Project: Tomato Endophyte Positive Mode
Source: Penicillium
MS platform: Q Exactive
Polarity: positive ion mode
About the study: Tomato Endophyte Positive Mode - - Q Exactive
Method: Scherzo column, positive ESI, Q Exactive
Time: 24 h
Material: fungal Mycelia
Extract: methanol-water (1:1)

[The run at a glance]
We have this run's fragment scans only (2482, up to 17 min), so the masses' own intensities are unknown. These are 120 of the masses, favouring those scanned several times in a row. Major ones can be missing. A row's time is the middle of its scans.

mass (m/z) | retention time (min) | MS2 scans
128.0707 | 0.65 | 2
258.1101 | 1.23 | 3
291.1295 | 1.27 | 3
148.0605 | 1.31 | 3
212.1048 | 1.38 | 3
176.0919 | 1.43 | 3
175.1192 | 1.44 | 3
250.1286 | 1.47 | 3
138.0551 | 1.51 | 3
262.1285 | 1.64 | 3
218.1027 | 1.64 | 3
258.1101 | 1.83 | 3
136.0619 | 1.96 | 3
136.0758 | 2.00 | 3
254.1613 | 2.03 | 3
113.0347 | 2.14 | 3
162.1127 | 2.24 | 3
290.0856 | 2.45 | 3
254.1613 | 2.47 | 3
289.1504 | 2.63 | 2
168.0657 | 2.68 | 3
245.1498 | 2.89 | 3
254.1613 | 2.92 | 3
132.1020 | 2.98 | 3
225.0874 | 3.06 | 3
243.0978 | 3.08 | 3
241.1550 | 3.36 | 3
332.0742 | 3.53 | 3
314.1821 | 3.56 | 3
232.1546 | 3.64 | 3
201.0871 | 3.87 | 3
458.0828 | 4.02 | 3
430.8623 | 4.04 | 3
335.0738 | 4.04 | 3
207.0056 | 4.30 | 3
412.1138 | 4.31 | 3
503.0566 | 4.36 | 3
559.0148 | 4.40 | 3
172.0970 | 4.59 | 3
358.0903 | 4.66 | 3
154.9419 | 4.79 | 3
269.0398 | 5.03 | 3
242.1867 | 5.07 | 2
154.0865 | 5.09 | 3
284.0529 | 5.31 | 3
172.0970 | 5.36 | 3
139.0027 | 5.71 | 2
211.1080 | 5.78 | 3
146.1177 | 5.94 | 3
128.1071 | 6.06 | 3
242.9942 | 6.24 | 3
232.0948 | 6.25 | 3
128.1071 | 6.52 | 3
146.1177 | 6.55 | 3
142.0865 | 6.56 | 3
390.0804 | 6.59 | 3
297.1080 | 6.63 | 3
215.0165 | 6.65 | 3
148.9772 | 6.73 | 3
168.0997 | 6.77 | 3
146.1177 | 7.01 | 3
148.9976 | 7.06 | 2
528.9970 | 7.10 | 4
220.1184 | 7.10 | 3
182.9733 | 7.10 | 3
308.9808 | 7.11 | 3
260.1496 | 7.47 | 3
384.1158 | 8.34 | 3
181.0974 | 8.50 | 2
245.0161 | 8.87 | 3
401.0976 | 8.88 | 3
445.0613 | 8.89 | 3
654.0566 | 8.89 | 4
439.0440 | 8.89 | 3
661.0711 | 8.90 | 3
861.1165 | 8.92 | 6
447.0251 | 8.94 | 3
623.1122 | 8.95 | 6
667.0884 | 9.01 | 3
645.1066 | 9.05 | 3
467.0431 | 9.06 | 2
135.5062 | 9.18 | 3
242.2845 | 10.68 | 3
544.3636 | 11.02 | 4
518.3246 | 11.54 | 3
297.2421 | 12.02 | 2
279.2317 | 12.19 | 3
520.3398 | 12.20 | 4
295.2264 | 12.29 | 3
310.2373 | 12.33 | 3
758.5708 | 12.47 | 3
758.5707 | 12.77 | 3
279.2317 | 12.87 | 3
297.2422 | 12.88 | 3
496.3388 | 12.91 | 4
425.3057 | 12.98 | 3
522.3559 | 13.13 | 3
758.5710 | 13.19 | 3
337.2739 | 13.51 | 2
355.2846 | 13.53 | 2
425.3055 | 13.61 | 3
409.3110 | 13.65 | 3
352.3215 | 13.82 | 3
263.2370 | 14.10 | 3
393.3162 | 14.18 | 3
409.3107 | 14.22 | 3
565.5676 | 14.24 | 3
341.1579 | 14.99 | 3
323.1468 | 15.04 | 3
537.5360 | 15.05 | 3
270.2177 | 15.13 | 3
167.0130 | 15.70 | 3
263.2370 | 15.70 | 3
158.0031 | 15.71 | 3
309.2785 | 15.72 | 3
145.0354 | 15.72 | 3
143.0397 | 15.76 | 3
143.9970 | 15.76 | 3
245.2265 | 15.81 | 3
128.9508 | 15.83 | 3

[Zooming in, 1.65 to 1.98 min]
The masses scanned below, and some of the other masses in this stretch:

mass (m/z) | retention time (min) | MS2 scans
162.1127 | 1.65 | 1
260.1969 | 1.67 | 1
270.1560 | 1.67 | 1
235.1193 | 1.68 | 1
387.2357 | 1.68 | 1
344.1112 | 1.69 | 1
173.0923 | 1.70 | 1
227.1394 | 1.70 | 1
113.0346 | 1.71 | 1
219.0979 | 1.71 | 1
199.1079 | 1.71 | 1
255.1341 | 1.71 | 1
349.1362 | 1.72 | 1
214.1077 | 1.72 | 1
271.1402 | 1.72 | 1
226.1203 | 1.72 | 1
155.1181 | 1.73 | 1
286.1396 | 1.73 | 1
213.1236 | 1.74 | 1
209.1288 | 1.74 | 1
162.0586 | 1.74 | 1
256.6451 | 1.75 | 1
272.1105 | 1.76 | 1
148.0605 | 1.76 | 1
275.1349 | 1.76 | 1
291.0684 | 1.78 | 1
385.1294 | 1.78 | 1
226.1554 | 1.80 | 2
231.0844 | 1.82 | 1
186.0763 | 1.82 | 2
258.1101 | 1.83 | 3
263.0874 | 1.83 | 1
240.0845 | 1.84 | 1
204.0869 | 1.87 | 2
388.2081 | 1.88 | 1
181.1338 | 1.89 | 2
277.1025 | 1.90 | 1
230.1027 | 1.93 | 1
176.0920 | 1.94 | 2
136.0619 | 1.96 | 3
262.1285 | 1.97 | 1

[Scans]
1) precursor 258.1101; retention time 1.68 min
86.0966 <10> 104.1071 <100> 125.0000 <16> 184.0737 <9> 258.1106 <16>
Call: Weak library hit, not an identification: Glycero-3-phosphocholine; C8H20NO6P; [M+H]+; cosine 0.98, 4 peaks. Formula candidates: C8H21NO6P+, score 0.68; C10H21KNO4+, score 0.10; C13H17NNaO3+, score 0.09. Assuming C8H21NO6P+: peaks explained: 184.0737 C5H15NO4P+, 125.0000 C2H6O4P+, 104.1071 C5H14NO+, 86.0966 C5H12N+.

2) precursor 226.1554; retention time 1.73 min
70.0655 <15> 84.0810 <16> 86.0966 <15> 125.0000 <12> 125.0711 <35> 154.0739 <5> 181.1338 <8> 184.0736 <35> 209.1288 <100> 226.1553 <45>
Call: Losses from the precursor: NH3 to 209.1288. Small ions: 125.0711 C6H9N2O+, 86.0966 C5H12N+, 84.0810 C5H10N+, 70.0655 C4H8N+. Often a marker: 84.0810 (lysine or pipecolate immonium), 70.0655 (proline immonium); isomers are possible.

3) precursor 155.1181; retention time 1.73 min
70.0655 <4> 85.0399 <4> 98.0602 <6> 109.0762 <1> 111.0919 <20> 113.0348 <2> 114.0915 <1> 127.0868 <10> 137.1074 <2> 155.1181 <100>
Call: Composition C8H15N2O+; not identified further. Confidence 0.99.
Peak assignments:
155.1181 C8H15N2O+ precursor
137.1074 C8H13N2+ loss of H2O
127.0868 C6H11N2O+ loss of C2H4
114.0915 C6H12NO+ loss of C2H3N
111.0919 C6H11N2+ loss of C2H4O
109.0762 C6H9N2+ loss of C2H6O
98.0602 C5H8NO+ loss of C3H7N
85.0399 C3H5N2O+ loss of C5H10
70.0655 C4H8N+ loss of C4H7NO

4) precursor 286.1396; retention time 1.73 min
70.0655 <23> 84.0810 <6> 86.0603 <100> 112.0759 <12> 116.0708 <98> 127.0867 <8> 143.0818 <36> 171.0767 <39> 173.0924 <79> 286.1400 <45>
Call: Likely formula C12H19N3O5 ([M+H]+, ion C12H20N3O5+). Confidence 0.99. Class: Carboxylic acids and derivatives.
Structure candidates for C12H19N3O5 [M+H]+, most likely first:
O=C(NCC(=O)N1CCCC1C(=O)O)C1CC(O)CN1 (in silico): 22%
none of these: 78%
Peak assignments:
286.1400 C12H20N3O5+ precursor
173.0924 C7H13N2O3+ loss of C5H7NO2
171.0767 C7H11N2O3+ loss of C5H9NO2
143.0818 C6H11N2O2+ loss of C6H9NO3
127.0867 C6H11N2O+ loss of C6H9NO4
116.0708 C5H10NO2+ loss of C7H10N2O3
112.0759 C6H10NO+ loss of C6H10N2O4
86.0603 C4H8NO+
84.0810 C5H10N+
70.0655 C4H8N+

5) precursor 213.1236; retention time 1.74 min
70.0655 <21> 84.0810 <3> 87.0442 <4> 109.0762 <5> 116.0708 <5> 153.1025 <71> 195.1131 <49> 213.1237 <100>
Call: Composition C10H17N2O3+; not identified further. Confidence 0.99.
Peak assignments:
213.1237 C10H17N2O3+ precursor
195.1131 C10H15N2O2+ loss of H2O
153.1025 C8H13N2O+ loss of C2H4O2
116.0708 C5H10NO2+ loss of C5H7NO
109.0762 C6H9N2+ loss of C4H8O3
87.0442 C4H7O2+ loss of C6H10N2O
84.0810 C5H10N+ loss of C5H7NO3
70.0655 C4H8N+ loss of C6H9NO3

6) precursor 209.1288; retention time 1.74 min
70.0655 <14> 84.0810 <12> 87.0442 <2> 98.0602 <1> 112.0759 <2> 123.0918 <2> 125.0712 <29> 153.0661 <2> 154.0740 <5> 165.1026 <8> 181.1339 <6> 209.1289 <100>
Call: Composition C11H17N2O2+; not identified further. Confidence 0.99. Class: Carboxylic acids and derivatives.
Peak assignments:
209.1289 C11H17N2O2+ precursor
181.1339 C10H17N2O+ loss of CO
165.1026 C9H13N2O+ loss of C2H4O
154.0740 C7H10N2O2+•
153.0661 C7H9N2O2+ loss of C4H8
125.0712 C6H9N2O+ loss of C5H8O
123.0918 C7H11N2+ loss of C4H6O2
112.0759 C6H10NO+ loss of C5H7NO
98.0602 C5H8NO+ loss of C6H9NO
87.0442 C4H7O2+ loss of C7H10N2
84.0810 C5H10N+ loss of C6H7NO2
70.0655 C4H8N+ loss of C7H9NO2

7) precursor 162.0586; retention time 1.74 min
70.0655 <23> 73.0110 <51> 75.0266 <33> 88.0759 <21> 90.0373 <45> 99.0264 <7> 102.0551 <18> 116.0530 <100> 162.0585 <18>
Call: Composition C6H12NO2S+; not identified further. Confidence 0.99.
Structure candidates for C6H11NO2S [M+H]+, most likely first:
2-methyl-1,3-thiazinane-4-carboxylic acid, CC1NC(C(=O)O)CCS1: 7%
2-(ethenylamino)-4-sulfanylbutanoic acid, C=CNC(CCS)C(=O)O: 6%
O=C1SCCC1NCCO (in silico): 5%
none of these: 82%
Peak assignments:
162.0585 C6H12NO2S+ precursor
116.0530 C5H10NS+ loss of CH2O2
102.0551 C4H8NO2+ loss of C2H4S
99.0264 C5H7S+ loss of CH5NO2
90.0373 C3H8NS+ loss of C3H4O2
88.0759 C4H10NO+ loss of C2H2OS
75.0266 C3H7S+ loss of C3H5NO2
73.0110 C3H5S+ loss of C3H7NO2
70.0655 C4H8N+ loss of C2H4O2S

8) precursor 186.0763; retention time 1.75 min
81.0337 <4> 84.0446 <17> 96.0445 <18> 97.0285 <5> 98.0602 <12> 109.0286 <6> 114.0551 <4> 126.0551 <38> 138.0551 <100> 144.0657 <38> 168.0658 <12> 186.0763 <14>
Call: Composition C8H12NO4+; not identified further. Confidence 1.00. Class: Organooxygen compounds.
Peak assignments:
186.0763 C8H12NO4+ precursor
168.0658 C8H10NO3+ loss of H2O
144.0657 C6H10NO3+ loss of C2H2O
138.0551 C7H8NO2+ loss of CH4O2
126.0551 C6H8NO2+ loss of C2H4O2
114.0551 C5H8NO2+ loss of C3H4O2
109.0286 C6H5O2+ loss of C2H7NO2
98.0602 C5H8NO+ loss of C3H4O3
97.0285 C5H5O2+ loss of C3H7NO2
96.0445 C5H6NO+ loss of C3H6O3
84.0446 C4H6NO+ loss of C4H6O3
81.0337 C5H5O+ loss of C3H7NO3

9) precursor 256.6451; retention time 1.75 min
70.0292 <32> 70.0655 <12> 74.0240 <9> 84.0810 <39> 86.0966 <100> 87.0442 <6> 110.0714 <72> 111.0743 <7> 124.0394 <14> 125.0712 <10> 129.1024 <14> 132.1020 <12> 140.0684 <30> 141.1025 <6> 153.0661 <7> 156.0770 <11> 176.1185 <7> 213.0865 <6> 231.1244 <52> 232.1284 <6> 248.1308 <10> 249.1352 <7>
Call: No confident match or formula.

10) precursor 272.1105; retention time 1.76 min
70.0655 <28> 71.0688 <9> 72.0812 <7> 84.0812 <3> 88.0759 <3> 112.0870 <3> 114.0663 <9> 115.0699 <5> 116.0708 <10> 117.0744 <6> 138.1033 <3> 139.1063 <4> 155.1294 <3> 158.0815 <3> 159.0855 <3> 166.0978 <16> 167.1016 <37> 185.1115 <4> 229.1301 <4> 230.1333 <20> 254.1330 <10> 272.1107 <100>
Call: Composition C10H19NNaO6+; not identified further. This ion alone may not settle the call.

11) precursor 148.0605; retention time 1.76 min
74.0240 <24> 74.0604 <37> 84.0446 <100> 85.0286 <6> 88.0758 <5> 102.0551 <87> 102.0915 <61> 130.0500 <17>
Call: Likely formula C5H9NO4 ([M+H]+, ion C5H10NO4+). Confidence 0.97. Class: Carboxylic acids and derivatives.
Structure candidates for C5H9NO4 [M+H]+, most likely first:
threo-beta-Methylaspartic acid, CC(C(=O)O)C(N)C(=O)O: 24%
2-amino-4-hydroxy-3-oxopentanoic acid, CC(O)C(=O)C(N)C(=O)O: 17%
2-formamido-3-hydroxybutanoic acid, CC(O)C(NC=O)C(=O)O: 6%
glutamic acid, NC(CCC(=O)O)C(=O)O: 3%
none of these: 50%
Peak assignments:
130.0500 C5H8NO3+ loss of H2O
102.0551 C4H8NO2+ loss of CH2O2
85.0286 C4H5O2+ loss of CH5NO2
84.0446 C4H6NO+ loss of CH2O2 + H2O
74.0604 C3H8NO+ loss of C2H2O3
74.0240 C2H4NO2+ loss of C3H6O2

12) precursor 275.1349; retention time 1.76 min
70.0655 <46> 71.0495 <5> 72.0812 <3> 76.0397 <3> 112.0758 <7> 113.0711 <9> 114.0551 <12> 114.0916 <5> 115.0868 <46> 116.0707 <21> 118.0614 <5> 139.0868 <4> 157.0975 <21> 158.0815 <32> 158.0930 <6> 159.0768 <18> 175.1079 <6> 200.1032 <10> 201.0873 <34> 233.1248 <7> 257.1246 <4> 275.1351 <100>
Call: Likely formula C10H18N4O5 ([M+H]+, ion C10H19N4O5+). Confidence 0.98. Class: Carboxylic acids and derivatives.
Peak assignments:
275.1351 C10H19N4O5+ precursor
257.1246 C10H17N4O4+ loss of H2O
233.1248 C8H17N4O4+ loss of C2H2O
201.0873 C8H13N2O4+ loss of C2H6N2O
200.1032 C8H14N3O3+ loss of C2H5NO2
175.1079 C7H15N2O3+ loss of C3H4N2O2
159.0768 C6H11N2O3+ loss of C4H8N2O2
158.0930 C6H12N3O2+ loss of C4H7NO3
158.0815 C7H12NO3+ loss of C3H7N3O2
157.0975 C7H13N2O2+ loss of C3H6N2O3
139.0868 C7H11N2O+ loss of C3H8N2O4
118.0614 C3H8N3O2+ loss of C7H11NO3
116.0707 C5H10NO2+ loss of C5H9N3O3
115.0868 C5H11N2O+ loss of C5H8N2O4
114.0916 C6H12NO+ loss of C4H7N3O4
114.0551 C5H8NO2+ loss of C5H11N3O3
113.0711 C5H9N2O+ loss of C5H10N2O4
112.0758 C6H10NO+ loss of C4H9N3O4
76.0397 C2H6NO2+ loss of C8H13N3O3
72.0812 C4H10N+
71.0495 C4H7O+
70.0655 C4H8N+

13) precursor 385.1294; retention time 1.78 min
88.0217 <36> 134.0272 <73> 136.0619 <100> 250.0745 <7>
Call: [M+H]+ of S-adenosylhomocysteine (C14H20N6O5S); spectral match. Nc1ncnc2c1ncn2C1OC(CSCCC(N)C(=O)O)C(O)C1O.
Peak assignments:
250.0745 C9H16NO5S+ (piece *C1OC(CSCCC(N)C(=O)O)C(O)C1O)
136.0619 C5H6N5+ protonated adenine
134.0272 C4H8NO2S+ (piece *SCCC(N)C(=O)O)
88.0217 C3H6NS+

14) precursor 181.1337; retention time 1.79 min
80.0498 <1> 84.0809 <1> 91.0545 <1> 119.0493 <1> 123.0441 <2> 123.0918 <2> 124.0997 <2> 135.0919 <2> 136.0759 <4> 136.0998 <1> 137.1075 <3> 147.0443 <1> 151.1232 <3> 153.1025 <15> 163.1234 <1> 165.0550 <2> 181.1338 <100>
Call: Ion formula probably C10H17N2O+. Confidence 0.89.
Peak assignments:
181.1338 C10H17N2O+ precursor
163.1234 C10H15N2+ loss of H2O
153.1025 C8H13N2O+ loss of C2H4
151.1232 C9H15N2+ loss of CH2O
137.1075 C8H13N2+ loss of C2H4O
136.0759 C8H10NO+ loss of C2H7N
135.0919 C8H11N2+ loss of C2H6O
123.0918 C7H11N2+ loss of C3H6O
91.0545 C7H7+ loss of C3H10N2O
84.0809 C5H10N+ loss of C5H7NO
80.0498 C5H6N+ loss of C5H11NO

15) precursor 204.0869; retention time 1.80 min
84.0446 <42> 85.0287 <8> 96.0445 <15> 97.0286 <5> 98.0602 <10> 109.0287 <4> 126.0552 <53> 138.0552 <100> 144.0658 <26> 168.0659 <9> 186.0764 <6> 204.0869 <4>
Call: Level 2: N-acetylglucosamine | C8H15NO6 | [M+H-H2O]+ | CC(=O)NC1C(O)OC(CO)C(O)C1O Could also be N-Acetyl-D-Mannosamine (CC(O)=NC(C=O)C(O)C(O)C(O)CO). (Organic oxygen compounds / Organooxygen compounds).
Peak assignments:
204.0869 C8H14NO5+ precursor
186.0764 C8H12NO4+ loss of H2O
168.0659 C8H10NO3+ loss of 2 H2O
144.0658 C6H10NO3+ loss of C2H4O2
138.0552 C7H8NO2+
126.0552 C6H8NO2+ loss of C2H6O3
109.0287 C6H5O2+
98.0602 C5H8NO+ loss of C3H6O4
97.0286 C5H5O2+ loss of C3H9NO3
96.0445 C5H6NO+ loss of C3H8O4
84.0446 C4H6NO+ loss of C4H8O4

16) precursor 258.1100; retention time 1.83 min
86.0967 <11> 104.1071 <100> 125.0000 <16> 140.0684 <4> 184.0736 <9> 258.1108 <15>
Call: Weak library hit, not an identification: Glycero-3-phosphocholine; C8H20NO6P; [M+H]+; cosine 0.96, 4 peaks. Formula candidates: C8H21NO6P+, score 0.43; C10H21KNO4+, score 0.11. Small ions: 104.1071 C5H14NO+, 86.0967 C5H12N+. Often a marker: 104.1071 (choline); isomers are possible.

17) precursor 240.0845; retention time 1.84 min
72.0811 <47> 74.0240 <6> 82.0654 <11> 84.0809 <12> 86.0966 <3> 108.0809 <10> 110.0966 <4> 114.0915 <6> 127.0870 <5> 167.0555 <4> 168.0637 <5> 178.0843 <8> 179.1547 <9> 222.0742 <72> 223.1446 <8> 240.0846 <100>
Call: Likely formula C9H15NO5 ([M+Na]+, ion C9H15NNaO5+). This ion alone may not settle the call. Confidence 0.82.
Peak assignments:
240.0846 C9H15NNaO5+ precursor
222.0742 C9H13NNaO4+ loss of H2O
178.0843 C8H13NNaO2+ loss of CH2O3
168.0637 C6H11NNaO3+ loss of C3H4O2
114.0915 C6H12NO+ loss of C3H3NaO4
110.0966 C7H12N+ loss of C2H3NaO5
108.0809 C7H10N+ loss of C2H5NaO5
86.0966 C5H12N+ loss of C4H3NaO5
84.0809 C5H10N+ loss of C4H5NaO5
82.0654 C5H8N+ loss of C4H7NaO5
74.0240 C2H4NO2+ loss of C7H11NaO3
72.0811 C4H10N+ loss of C5H5NaO5

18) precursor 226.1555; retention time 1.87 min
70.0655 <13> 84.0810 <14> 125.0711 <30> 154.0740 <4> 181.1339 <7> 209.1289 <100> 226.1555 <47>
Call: Likely formula C11H19N3O2 ([M+H]+, ion C11H20N3O2+). Confidence 0.83. Class: Carboxylic acids and derivatives.
Peak assignments:
226.1555 C11H20N3O2+ precursor
209.1289 C11H17N2O2+ loss of NH3
181.1339 C10H17N2O+ loss of CH3NO
125.0711 C6H9N2O+ loss of C5H11NO
84.0810 C5H10N+ loss of C6H10N2O2
70.0655 C4H8N+ loss of C7H12N2O2

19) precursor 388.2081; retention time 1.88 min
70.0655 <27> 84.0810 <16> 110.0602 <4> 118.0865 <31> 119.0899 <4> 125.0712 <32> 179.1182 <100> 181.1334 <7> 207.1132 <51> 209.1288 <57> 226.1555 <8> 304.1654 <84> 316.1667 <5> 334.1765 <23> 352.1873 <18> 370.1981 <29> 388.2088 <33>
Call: Likely formula C17H29N3O7 ([M+H]+, ion C17H30N3O7+). Confidence 0.86. Class: Carboxylic acids and derivatives.
Structure candidates for C17H29N3O7 [M+H]+, most likely first:
O=C(CNCCCCC1NC(=O)C2CCCN2C1=O)C(O)C(O)C(O)CO (in silico): 20%
none of these: 80%
Peak assignments:
388.2088 C17H30N3O7+ precursor
370.1981 C17H28N3O6+ loss of H2O
352.1873 C17H26N3O5+ loss of 2 H2O
334.1765 C17H24N3O4+ loss of 3 H2O
316.1667 C17H22N3O3+
304.1654 C16H22N3O3+
226.1555 C11H20N3O2+ loss of C6H10O5
209.1288 C11H17N2O2+ loss of C6H13NO5
207.1132 C11H15N2O2+ loss of C6H15NO5
181.1334 C10H17N2O+
179.1182 C10H15N2O+
125.0712 C6H9N2O+
118.0865 C5H12NO2+
110.0602 C6H8NO+
84.0810 C5H10N+
70.0655 C4H8N+

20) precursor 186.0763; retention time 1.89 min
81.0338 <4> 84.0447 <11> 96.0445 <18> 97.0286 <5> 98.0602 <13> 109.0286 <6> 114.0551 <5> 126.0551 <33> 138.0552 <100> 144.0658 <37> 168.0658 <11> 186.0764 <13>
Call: Composition C8H12NO4+; not identified further. Confidence 1.00. Class: Organooxygen compounds.
Peak assignments:
186.0764 C8H12NO4+ precursor
168.0658 C8H10NO3+ loss of H2O
144.0658 C6H10NO3+ loss of C2H2O
138.0552 C7H8NO2+ loss of CH4O2
126.0551 C6H8NO2+ loss of C2H4O2
114.0551 C5H8NO2+ loss of C3H4O2
109.0286 C6H5O2+ loss of C2H7NO2
98.0602 C5H8NO+ loss of C3H4O3
97.0286 C5H5O2+ loss of C3H7NO2
96.0445 C5H6NO+ loss of C3H6O3
84.0447 C4H6NO+ loss of C4H6O3
81.0338 C5H5O+ loss of C3H7NO3

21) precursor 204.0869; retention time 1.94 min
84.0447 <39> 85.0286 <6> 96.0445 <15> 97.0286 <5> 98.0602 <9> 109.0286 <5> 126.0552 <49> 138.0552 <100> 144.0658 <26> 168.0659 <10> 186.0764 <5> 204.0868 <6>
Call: [M+H-H2O]+ of N-acetylglucosamine (C8H15NO6); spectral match. CC(=O)NC1C(O)OC(CO)C(O)C1O Could also be N-Acetyl-D-Mannosamine (CC(O)=NC(C=O)C(O)C(O)C(O)CO). (Organic oxygen compounds / Organooxygen compounds).
Peak assignments:
204.0868 C8H14NO5+ precursor
186.0764 C8H12NO4+ loss of H2O
168.0659 C8H10NO3+ loss of 2 H2O
144.0658 C6H10NO3+ loss of C2H4O2
138.0552 C7H8NO2+
126.0552 C6H8NO2+ loss of C2H6O3
109.0286 C6H5O2+
98.0602 C5H8NO+ loss of C3H6O4
97.0286 C5H5O2+ loss of C3H9NO3
96.0445 C5H6NO+ loss of C3H8O4
84.0447 C4H6NO+ loss of C4H8O4

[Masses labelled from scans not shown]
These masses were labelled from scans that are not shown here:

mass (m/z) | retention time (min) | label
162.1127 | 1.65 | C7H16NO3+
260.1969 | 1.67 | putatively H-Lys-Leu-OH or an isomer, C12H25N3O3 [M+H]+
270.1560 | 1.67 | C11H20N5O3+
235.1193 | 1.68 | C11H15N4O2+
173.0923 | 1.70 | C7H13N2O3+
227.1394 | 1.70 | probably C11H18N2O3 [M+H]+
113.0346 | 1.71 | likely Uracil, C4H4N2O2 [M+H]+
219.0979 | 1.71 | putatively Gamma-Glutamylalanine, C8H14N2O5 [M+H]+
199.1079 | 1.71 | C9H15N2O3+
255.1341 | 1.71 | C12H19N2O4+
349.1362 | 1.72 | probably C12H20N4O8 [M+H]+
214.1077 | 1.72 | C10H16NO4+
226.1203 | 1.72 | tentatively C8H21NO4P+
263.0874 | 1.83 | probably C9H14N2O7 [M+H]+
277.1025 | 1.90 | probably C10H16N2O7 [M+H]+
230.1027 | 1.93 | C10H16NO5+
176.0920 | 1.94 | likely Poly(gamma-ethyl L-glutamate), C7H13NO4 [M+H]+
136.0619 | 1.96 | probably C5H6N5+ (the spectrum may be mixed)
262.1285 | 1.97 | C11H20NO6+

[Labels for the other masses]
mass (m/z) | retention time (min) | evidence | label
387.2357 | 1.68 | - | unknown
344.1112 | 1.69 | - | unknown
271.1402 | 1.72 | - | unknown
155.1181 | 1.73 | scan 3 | C8H15N2O+
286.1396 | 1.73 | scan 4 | probably C12H19N3O5 [M+H]+
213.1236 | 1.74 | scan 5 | C10H17N2O3+
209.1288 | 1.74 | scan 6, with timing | probably [M+H-NH3]+ of the molecule that gives 226.1554 (C11H19N3O2)
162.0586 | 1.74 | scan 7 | C6H12NO2S+
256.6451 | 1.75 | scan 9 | unknown
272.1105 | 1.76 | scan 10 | probably C10H19NNaO6+
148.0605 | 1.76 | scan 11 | probably C5H9NO4 [M+H]+
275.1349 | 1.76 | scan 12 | probably C10H18N4O5 [M+H]+
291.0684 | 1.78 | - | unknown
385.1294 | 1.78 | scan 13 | putatively S-adenosylhomocysteine, C14H20N6O5S [M+H]+
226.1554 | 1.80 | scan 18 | probably C11H19N3O2 [M+H]+
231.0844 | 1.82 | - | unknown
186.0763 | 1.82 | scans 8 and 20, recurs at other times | C8H12NO4+ (perhaps background, or a peak's tail)
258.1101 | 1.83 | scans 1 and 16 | unknown
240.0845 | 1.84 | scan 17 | probably C9H15NO5 [M+Na]+
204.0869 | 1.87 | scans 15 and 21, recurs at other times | putatively N-acetylglucosamine or an isomer, C8H15NO6 [M+H-H2O]+ (perhaps background, or a peak's tail)
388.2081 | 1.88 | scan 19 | probably C17H29N3O7 [M+H]+
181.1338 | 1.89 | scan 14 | tentatively C10H17N2O+

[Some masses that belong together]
- At 1.80 min, 2 masses probably come from one molecule, C11H19N3O2: 226.1554 [M+H]+ and 209.1288 [M+H-NH3]+.